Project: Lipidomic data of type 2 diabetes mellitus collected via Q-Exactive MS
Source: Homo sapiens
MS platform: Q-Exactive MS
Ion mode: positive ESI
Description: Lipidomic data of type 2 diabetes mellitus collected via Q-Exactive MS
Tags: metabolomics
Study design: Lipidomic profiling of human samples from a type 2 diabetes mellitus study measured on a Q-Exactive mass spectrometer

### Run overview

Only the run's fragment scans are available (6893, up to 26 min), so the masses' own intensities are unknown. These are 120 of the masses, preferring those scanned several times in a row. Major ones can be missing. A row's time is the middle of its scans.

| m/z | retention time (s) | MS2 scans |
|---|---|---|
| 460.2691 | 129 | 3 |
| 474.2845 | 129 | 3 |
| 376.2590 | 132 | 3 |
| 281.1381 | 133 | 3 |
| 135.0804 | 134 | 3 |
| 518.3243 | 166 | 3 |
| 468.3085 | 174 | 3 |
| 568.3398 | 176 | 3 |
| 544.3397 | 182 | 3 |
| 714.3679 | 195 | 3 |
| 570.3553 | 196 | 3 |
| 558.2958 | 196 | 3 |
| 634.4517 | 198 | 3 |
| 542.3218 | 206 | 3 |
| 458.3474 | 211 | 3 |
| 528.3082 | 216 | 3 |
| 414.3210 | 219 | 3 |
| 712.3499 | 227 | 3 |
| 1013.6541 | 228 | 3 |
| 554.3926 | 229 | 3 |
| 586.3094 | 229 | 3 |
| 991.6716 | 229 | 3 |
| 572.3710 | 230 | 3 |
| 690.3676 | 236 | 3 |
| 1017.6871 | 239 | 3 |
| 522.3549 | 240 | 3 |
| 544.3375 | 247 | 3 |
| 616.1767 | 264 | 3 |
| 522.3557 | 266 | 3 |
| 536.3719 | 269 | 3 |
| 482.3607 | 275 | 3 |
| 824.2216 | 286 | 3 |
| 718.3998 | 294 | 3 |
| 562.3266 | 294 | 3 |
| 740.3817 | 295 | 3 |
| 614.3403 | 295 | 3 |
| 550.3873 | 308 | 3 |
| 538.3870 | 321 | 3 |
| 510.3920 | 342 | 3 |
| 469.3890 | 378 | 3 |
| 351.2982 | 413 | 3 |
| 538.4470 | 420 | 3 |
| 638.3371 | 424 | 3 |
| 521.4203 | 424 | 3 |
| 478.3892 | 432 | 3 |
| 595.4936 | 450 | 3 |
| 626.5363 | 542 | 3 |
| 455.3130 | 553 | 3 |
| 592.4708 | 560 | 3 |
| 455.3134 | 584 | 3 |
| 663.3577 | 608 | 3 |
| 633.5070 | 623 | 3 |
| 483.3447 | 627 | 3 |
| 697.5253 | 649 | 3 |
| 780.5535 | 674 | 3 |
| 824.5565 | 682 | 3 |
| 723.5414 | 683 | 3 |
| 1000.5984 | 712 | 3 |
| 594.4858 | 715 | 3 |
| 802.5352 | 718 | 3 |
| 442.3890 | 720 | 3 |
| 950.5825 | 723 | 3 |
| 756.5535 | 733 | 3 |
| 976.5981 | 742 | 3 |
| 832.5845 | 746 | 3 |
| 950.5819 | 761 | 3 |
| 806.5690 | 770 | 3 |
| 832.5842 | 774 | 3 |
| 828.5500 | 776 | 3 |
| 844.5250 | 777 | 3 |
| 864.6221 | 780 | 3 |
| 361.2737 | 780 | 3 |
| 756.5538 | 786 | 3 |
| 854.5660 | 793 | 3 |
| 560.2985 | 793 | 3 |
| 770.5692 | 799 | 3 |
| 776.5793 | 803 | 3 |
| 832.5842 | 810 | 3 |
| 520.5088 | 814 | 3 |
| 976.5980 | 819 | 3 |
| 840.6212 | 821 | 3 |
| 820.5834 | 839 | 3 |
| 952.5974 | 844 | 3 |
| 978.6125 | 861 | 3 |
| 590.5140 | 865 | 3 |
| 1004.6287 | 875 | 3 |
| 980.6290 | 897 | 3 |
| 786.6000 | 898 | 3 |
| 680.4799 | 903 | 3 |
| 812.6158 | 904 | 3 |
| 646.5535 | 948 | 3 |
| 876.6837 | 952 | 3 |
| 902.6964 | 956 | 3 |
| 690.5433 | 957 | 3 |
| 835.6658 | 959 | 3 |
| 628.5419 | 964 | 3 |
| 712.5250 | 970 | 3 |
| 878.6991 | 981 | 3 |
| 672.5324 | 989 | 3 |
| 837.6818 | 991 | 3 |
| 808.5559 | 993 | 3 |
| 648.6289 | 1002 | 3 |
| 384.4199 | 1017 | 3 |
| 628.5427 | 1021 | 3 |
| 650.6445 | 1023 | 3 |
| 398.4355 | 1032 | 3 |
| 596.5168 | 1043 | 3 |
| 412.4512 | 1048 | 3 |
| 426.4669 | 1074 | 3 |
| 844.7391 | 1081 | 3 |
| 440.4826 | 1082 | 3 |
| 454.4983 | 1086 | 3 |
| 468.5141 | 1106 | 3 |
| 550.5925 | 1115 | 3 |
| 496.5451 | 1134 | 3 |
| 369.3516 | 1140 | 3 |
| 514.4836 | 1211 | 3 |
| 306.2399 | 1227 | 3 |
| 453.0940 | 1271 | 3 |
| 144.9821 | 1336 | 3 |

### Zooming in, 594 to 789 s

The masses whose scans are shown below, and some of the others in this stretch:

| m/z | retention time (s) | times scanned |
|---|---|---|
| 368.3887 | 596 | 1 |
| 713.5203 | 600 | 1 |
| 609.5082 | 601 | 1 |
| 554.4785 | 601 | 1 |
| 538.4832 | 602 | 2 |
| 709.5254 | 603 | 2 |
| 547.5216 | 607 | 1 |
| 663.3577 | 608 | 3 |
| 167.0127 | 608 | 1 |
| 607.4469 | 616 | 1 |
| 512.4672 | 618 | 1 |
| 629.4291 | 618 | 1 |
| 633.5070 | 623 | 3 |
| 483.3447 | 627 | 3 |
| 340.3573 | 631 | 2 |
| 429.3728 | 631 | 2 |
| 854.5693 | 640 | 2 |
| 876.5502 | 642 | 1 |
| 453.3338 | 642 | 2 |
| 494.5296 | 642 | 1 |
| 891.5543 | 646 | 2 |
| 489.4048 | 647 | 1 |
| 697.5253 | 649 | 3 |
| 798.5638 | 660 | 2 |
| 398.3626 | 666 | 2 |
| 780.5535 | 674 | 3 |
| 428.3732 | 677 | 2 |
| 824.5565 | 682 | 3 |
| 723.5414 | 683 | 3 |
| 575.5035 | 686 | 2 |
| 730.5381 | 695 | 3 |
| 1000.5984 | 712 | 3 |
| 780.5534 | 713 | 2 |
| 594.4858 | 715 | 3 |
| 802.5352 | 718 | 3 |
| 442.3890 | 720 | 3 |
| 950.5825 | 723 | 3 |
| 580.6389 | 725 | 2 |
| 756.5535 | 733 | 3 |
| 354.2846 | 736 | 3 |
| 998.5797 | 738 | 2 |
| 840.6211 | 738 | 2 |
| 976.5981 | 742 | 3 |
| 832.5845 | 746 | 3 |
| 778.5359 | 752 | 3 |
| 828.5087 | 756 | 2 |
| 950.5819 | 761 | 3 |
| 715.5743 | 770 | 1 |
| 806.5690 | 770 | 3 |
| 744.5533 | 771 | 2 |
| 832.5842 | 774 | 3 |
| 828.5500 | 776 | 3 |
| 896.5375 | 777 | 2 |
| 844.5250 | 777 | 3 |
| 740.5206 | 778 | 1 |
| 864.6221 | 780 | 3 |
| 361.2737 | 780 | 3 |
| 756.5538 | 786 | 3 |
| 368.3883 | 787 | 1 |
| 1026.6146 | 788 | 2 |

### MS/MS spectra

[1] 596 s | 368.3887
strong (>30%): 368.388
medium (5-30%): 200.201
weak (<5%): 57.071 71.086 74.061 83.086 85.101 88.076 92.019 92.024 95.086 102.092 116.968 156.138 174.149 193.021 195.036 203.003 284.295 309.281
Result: Likely formula C24H49NO ([M+H]+, ion C24H50NO+). Likely class: Fatty Acyls.
Annotated peaks: 57.071 C4H9+; 71.086 C5H11+; 74.061 C3H8NO+; 83.086 C6H11+; 85.101 C6H13+; 88.076 C4H10NO+; 95.086 C7H11+; 102.092 C5H12NO+; 156.138 C9H18NO+; 200.201 C12H26NO+; 284.295 C18H38NO+ (C6H12 lost); 368.388 C24H50NO+ precursor

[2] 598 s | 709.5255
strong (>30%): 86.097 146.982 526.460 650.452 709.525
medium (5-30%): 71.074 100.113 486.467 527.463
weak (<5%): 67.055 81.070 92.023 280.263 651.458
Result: Likely formula C38H75N2O6P ([M+Na]+, ion C38H75N2NaO6P+). Likely class: Sphingolipids.
Annotated peaks: 86.097 C5H12N+; 100.113 C6H14N+; 146.982 C2H5NaO4P+; 526.460 C33H61NNaO2+; 650.452 C35H66NNaO6P+ (C3H9N lost); 709.525 C38H75N2NaO6P+ precursor

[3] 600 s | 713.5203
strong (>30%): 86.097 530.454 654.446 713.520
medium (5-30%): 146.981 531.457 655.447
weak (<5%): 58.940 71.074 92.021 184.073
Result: Likely formula C37H75N2O7P ([M+Na]+, ion C37H75N2NaO7P+). Likely class: Sphingolipids.
Annotated peaks: 86.097 C5H12N+; 530.454 C32H61NNaO3+; 713.520 C37H75N2NaO7P+ precursor

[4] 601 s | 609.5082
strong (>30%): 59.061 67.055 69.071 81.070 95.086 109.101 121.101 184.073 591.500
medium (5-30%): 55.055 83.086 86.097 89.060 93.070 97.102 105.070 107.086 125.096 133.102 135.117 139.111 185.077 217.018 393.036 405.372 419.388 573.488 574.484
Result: Mass differences fit H2O to 591.500, 2 H2O to 573.488. Fragments with one fitting formula: 135.117 C10H15+, 133.102 C10H13+, 125.096 C8H13O+, 121.101 C9H13+, 109.101 C8H13+, 107.086 C8H11+, 105.070 C8H9+, 97.102 C7H13+, 95.086 C7H11+, 93.070 C7H9+, 89.060 C4H9O2+, 86.097 C5H12N+, 83.086 C6H11+, 81.070 C6H9+, 67.055 C5H7+. No formula scored well. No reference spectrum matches.

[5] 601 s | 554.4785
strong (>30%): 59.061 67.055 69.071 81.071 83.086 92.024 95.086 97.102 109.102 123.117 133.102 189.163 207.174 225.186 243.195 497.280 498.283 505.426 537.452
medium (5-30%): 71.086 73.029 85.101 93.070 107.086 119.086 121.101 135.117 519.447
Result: Likely formula C33H60O5 ([M+NH4]+, ion C33H64NO5+).
Annotated peaks: 67.055 C5H7+; 69.071 C5H9+; 71.086 C5H11+; 73.029 C3H5O2+; 81.071 C6H9+; 83.086 C6H11+; 85.101 C6H13+; 93.070 C7H9+; 95.086 C7H11+; 97.102 C7H13+; 107.086 C8H11+; 109.102 C8H13+; 119.086 C9H11+; 121.101 C9H13+; 123.117 C9H15+; 133.102 C10H13+; 135.117 C10H15+; 207.174 C14H23O+; 225.186 C14H25O2+; 505.426 C32H57O4+; 537.452 C33H61O5+ (NH3 lost)

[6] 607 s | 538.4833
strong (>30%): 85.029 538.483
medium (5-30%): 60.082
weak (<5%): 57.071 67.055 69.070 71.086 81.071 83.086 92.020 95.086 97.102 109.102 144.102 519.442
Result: Ion formula C33H64NO4+; adduct and structure open. Likely class: Fatty Acyls.
Annotated peaks: 60.082 C3H10N+; 85.029 C4H5O2+; 538.483 C33H64NO4+ precursor

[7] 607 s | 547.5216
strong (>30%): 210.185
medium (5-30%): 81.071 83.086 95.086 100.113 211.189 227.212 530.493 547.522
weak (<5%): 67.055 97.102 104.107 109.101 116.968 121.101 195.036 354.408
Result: Fragments with one fitting formula: 100.113 C6H14N+, 95.086 C7H11+, 83.086 C6H11+, 81.071 C6H9+. No formula scored well. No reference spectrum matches.

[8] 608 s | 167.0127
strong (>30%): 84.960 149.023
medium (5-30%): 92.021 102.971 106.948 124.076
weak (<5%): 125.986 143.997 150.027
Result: Likely inorganic or metal-containing ion.

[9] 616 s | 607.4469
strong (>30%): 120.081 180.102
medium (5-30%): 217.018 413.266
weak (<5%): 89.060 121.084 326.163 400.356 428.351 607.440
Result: Likely formula C38H58N2O4 ([M+H]+, ion C38H59N2O4+). Likely class: Carboxylic acids and derivatives.
Annotated peaks: 120.081 C8H10N+; 180.102 C10H14NO2+
Candidates for C38H58N2O4 [M+H]+, with the chance of each: CCCCCCCCCCCCCCCCCCC(=O)NC(Cc1ccccc1)C(=O)NC(Cc1ccccc1)C(=O)OC (in silico): 0.08; CCCCCCCCCCCCCCCCCCCC(=O)NC(Cc1ccccc1)C(=O)NC(Cc1ccccc1)C(=O)O (in silico): 0.04; CCCCCC=CCC=CCC=CCC=CCCCCCC(=O)NC(CC(C)C)C(=O)NC(Cc1ccccc1)C(=O)OC (in silico): 0.03; other: 0.85

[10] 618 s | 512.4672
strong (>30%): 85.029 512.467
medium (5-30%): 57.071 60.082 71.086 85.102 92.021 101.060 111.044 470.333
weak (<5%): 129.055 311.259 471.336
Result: CAR 24:0, C31H61NO4, [M+H]+; acylcarnitine by its class-specific fragments.
Annotated peaks: 57.071 C4H9+; 60.082 C3H10N+; 71.086 C5H11+; 85.029 C4H5O2+; 85.102 C6H13+; 101.060 C5H9O2+; 111.044 C6H7O2+; 129.055 C6H9O3+; 311.259 C19H35O3+; 512.467 C31H62NO4+ precursor

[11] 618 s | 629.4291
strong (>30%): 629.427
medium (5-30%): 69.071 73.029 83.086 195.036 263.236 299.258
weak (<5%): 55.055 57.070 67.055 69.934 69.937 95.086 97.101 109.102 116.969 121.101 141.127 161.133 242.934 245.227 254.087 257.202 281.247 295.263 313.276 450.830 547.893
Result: Appears at about the same time as scan 9, and together they fit one molecule, C38H58N2O4, as [M+H]+ there and [M+Na]+ here. That would make the ion C38H58N2NaO4+.
Annotated peaks: 55.055 C4H7+; 57.070 C4H9+; 67.055 C5H7+; 69.071 C5H9+; 73.029 C3H5O2+; 83.086 C6H11+; 95.086 C7H11+; 97.101 C7H13+; 109.102 C8H13+; 121.101 C9H13+; 141.127 C9H17O+; 161.133 C12H17+; 245.227 C18H29+; 257.202 C17H25N2+; 281.247 C16H34NaO2+; 299.258 C18H35O3+; 313.276 C19H37O3+; 629.427 C38H58N2NaO4+ precursor

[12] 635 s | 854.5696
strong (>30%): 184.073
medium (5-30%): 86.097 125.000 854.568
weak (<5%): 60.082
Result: Lipid: PC 42:10 (C50H80NO8P, [M+H]+).
Annotated peaks: 86.097 C5H12N+; 125.000 C2H6O4P+; 184.073 C5H15NO4P+; 854.568 C50H81NO8P+ precursor

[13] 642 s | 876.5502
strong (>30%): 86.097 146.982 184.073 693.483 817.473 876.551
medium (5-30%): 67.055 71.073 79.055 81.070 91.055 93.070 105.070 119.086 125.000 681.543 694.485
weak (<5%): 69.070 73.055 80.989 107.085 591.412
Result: Elutes with scan 12, and the two masses fit one molecule, C50H80NO8P, as [M+H]+ there and [M+Na]+ here. That would make the ion C50H80NNaO8P+.
Annotated peaks: 67.055 C5H7+; 69.070 C5H9+; 79.055 C6H7+; 81.070 C6H9+; 86.097 C5H12N+; 91.055 C7H7+; 93.070 C7H9+; 105.070 C8H9+; 107.085 C8H11+; 119.086 C9H11+; 146.982 C2H5NaO4P+; 876.551 C50H80NNaO8P+ precursor

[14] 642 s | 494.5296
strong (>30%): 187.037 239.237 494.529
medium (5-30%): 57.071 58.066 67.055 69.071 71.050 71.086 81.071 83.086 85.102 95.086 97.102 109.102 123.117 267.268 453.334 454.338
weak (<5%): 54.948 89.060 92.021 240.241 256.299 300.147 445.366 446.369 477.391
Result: Fragments with one fitting formula: 123.117 C9H15+, 109.102 C8H13+, 97.102 C7H13+, 95.086 C7H11+, 85.102 C6H13+, 83.086 C6H11+, 81.071 C6H9+, 71.086 C5H11+, 71.050 C4H7O+, 69.071 C5H9+, 67.055 C5H7+, 58.066 C3H8N+, 57.071 C4H9+. No formula scored well. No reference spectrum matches.

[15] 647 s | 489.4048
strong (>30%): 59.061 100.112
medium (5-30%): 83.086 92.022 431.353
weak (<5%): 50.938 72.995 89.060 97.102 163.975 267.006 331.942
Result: Fragments with one fitting formula: 100.112 C6H14N+, 83.086 C6H11+. No formula scored well. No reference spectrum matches.

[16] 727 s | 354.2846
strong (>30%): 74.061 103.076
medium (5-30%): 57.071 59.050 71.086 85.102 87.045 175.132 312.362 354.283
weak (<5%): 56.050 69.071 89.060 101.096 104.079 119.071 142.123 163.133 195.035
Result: Ion formula C17H40NO6+; adduct and structure open. Likely class: Organooxygen compounds. This scan alone may not settle the call.
Annotated peaks: 57.071 C4H9+; 59.050 C3H7O+; 69.071 C5H9+; 71.086 C5H11+; 85.102 C6H13+; 87.045 C4H7O2+; 101.096 C6H13O+; 103.076 C5H11O2+; 119.071 C5H11O3+; 175.132 C9H19O3+; 354.283 C17H40NO6+ precursor

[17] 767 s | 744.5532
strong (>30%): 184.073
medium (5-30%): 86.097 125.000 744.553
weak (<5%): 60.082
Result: Ion formula C41H79NO8P+; adduct and structure open. Likely class: Glycerophospholipids.
Annotated peaks: 86.097 C5H12N+; 125.000 C2H6O4P+; 184.073 C5H15NO4P+; 744.553 C41H79NO8P+ precursor

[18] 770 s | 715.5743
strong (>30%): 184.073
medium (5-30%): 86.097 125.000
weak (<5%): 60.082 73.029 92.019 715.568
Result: SM 35:2;O2, C40H79N2O6P, [M+H]+; sphingomyelin by its class-specific fragments.
Annotated peaks: 60.082 C3H10N+; 86.097 C5H12N+; 125.000 C2H6O4P+; 184.073 C5H15NO4P+; 715.568 C40H80N2O6P+ precursor

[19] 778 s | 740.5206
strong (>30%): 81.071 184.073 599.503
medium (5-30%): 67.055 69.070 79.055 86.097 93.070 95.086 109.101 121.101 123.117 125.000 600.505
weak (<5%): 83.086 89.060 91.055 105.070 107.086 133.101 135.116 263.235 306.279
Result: Ion formula C41H75NO8P+; adduct and structure open. Likely class: Glycerophospholipids.
Annotated peaks: 67.055 C5H7+; 69.070 C5H9+; 79.055 C6H7+; 81.071 C6H9+; 83.086 C6H11+; 86.097 C5H12N+; 91.055 C7H7+; 93.070 C7H9+; 95.086 C7H11+; 109.101 C8H13+; 121.101 C9H13+; 123.117 C9H15+; 125.000 C2H6O4P+; 133.101 C10H13+; 184.073 C5H15NO4P+; 306.279 C20H36NO+; 599.503 C39H67O4+

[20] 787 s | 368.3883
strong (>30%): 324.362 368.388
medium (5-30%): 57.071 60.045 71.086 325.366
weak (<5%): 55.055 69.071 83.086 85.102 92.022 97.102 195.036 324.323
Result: Likely formula C24H49NO ([M+H]+, ion C24H50NO+).

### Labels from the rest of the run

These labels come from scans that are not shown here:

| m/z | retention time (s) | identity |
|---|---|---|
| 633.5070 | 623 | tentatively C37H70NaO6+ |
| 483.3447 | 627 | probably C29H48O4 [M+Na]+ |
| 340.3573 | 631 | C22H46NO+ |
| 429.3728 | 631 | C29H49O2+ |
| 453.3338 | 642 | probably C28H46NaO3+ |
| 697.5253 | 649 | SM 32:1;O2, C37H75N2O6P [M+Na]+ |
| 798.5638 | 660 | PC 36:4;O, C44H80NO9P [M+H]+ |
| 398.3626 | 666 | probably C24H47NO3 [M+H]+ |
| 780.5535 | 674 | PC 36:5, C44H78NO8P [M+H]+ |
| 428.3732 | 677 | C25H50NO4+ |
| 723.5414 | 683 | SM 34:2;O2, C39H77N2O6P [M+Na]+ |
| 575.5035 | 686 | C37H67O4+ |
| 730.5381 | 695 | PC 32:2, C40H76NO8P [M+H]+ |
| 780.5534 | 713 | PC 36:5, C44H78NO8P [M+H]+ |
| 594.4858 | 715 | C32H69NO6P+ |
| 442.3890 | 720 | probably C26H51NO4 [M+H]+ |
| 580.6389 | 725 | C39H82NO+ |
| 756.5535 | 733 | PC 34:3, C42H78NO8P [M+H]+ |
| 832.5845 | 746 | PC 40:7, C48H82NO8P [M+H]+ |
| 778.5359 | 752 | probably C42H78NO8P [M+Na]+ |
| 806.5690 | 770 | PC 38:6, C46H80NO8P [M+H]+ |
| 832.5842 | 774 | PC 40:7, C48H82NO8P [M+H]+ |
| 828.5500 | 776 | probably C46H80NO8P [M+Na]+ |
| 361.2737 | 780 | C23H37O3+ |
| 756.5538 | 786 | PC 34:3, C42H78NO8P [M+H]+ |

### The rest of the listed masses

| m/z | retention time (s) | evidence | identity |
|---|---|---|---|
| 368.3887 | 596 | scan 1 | probably C24H49NO [M+H]+ |
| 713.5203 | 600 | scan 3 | probably C37H75N2O7P [M+Na]+ |
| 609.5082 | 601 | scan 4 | no label |
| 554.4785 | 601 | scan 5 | probably C33H60O5 [M+NH4]+ |
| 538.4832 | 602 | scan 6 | C33H64NO4+ |
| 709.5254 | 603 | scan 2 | probably C38H75N2O6P [M+Na]+ |
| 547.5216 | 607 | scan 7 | no label |
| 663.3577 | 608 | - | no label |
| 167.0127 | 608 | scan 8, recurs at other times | probably an inorganic or metal-containing ion (perhaps background, or a peak's tail) |
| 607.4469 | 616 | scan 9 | probably C38H58N2O4 [M+H]+ |
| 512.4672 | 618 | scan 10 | CAR 24:0, C31H61NO4 [M+H]+ |
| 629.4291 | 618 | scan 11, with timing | probably [M+Na]+ of the molecule that gives 607.4469 (C38H58N2O4) |
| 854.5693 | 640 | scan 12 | PC 42:10, C50H80NO8P [M+H]+ |
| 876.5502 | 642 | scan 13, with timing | probably [M+Na]+ of the molecule that gives 854.5693 (PC 42:10) |
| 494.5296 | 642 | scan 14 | no label |
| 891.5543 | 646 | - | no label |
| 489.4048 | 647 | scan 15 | no label |
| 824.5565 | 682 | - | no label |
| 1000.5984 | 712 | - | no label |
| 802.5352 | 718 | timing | probably [M+Na]+ of the molecule that gives 780.5534 (PC 36:5) |
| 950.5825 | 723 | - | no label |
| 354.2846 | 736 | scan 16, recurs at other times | probably C17H40NO6+ (perhaps background, or a peak's tail) |
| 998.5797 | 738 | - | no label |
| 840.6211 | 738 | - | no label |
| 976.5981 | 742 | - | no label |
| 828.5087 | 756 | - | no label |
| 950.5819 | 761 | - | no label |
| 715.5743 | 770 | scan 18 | SM 35:2;O2, C40H79N2O6P [M+H]+ |
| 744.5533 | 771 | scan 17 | C41H79NO8P+ |
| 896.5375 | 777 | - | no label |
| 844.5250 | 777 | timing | probably [M+K]+ of the molecule that gives 828.5500 (C46H80NO8P) |
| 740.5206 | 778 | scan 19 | C41H75NO8P+ |
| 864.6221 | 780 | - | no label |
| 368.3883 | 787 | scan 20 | probably C24H49NO [M+H]+ |
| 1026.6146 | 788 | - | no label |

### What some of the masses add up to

- At 616 s, 2 masses probably come from one molecule, C38H58N2O4: 607.4469 [M+H]+ and 629.4291 [M+Na]+.
- At 640 s, 2 masses probably come from one molecule, PC 42:10 (C50H80NO8P): 854.5693 [M+H]+ and 876.5502 [M+Na]+.
- At 713 s, 2 masses probably come from one molecule, PC 36:5 (C44H78NO8P): 780.5534 [M+H]+ and 802.5352 [M+Na]+.
- At 776 s, 2 masses probably come from one molecule, C46H80NO8P: 828.5500 [M+Na]+ and 844.5250 [M+K]+.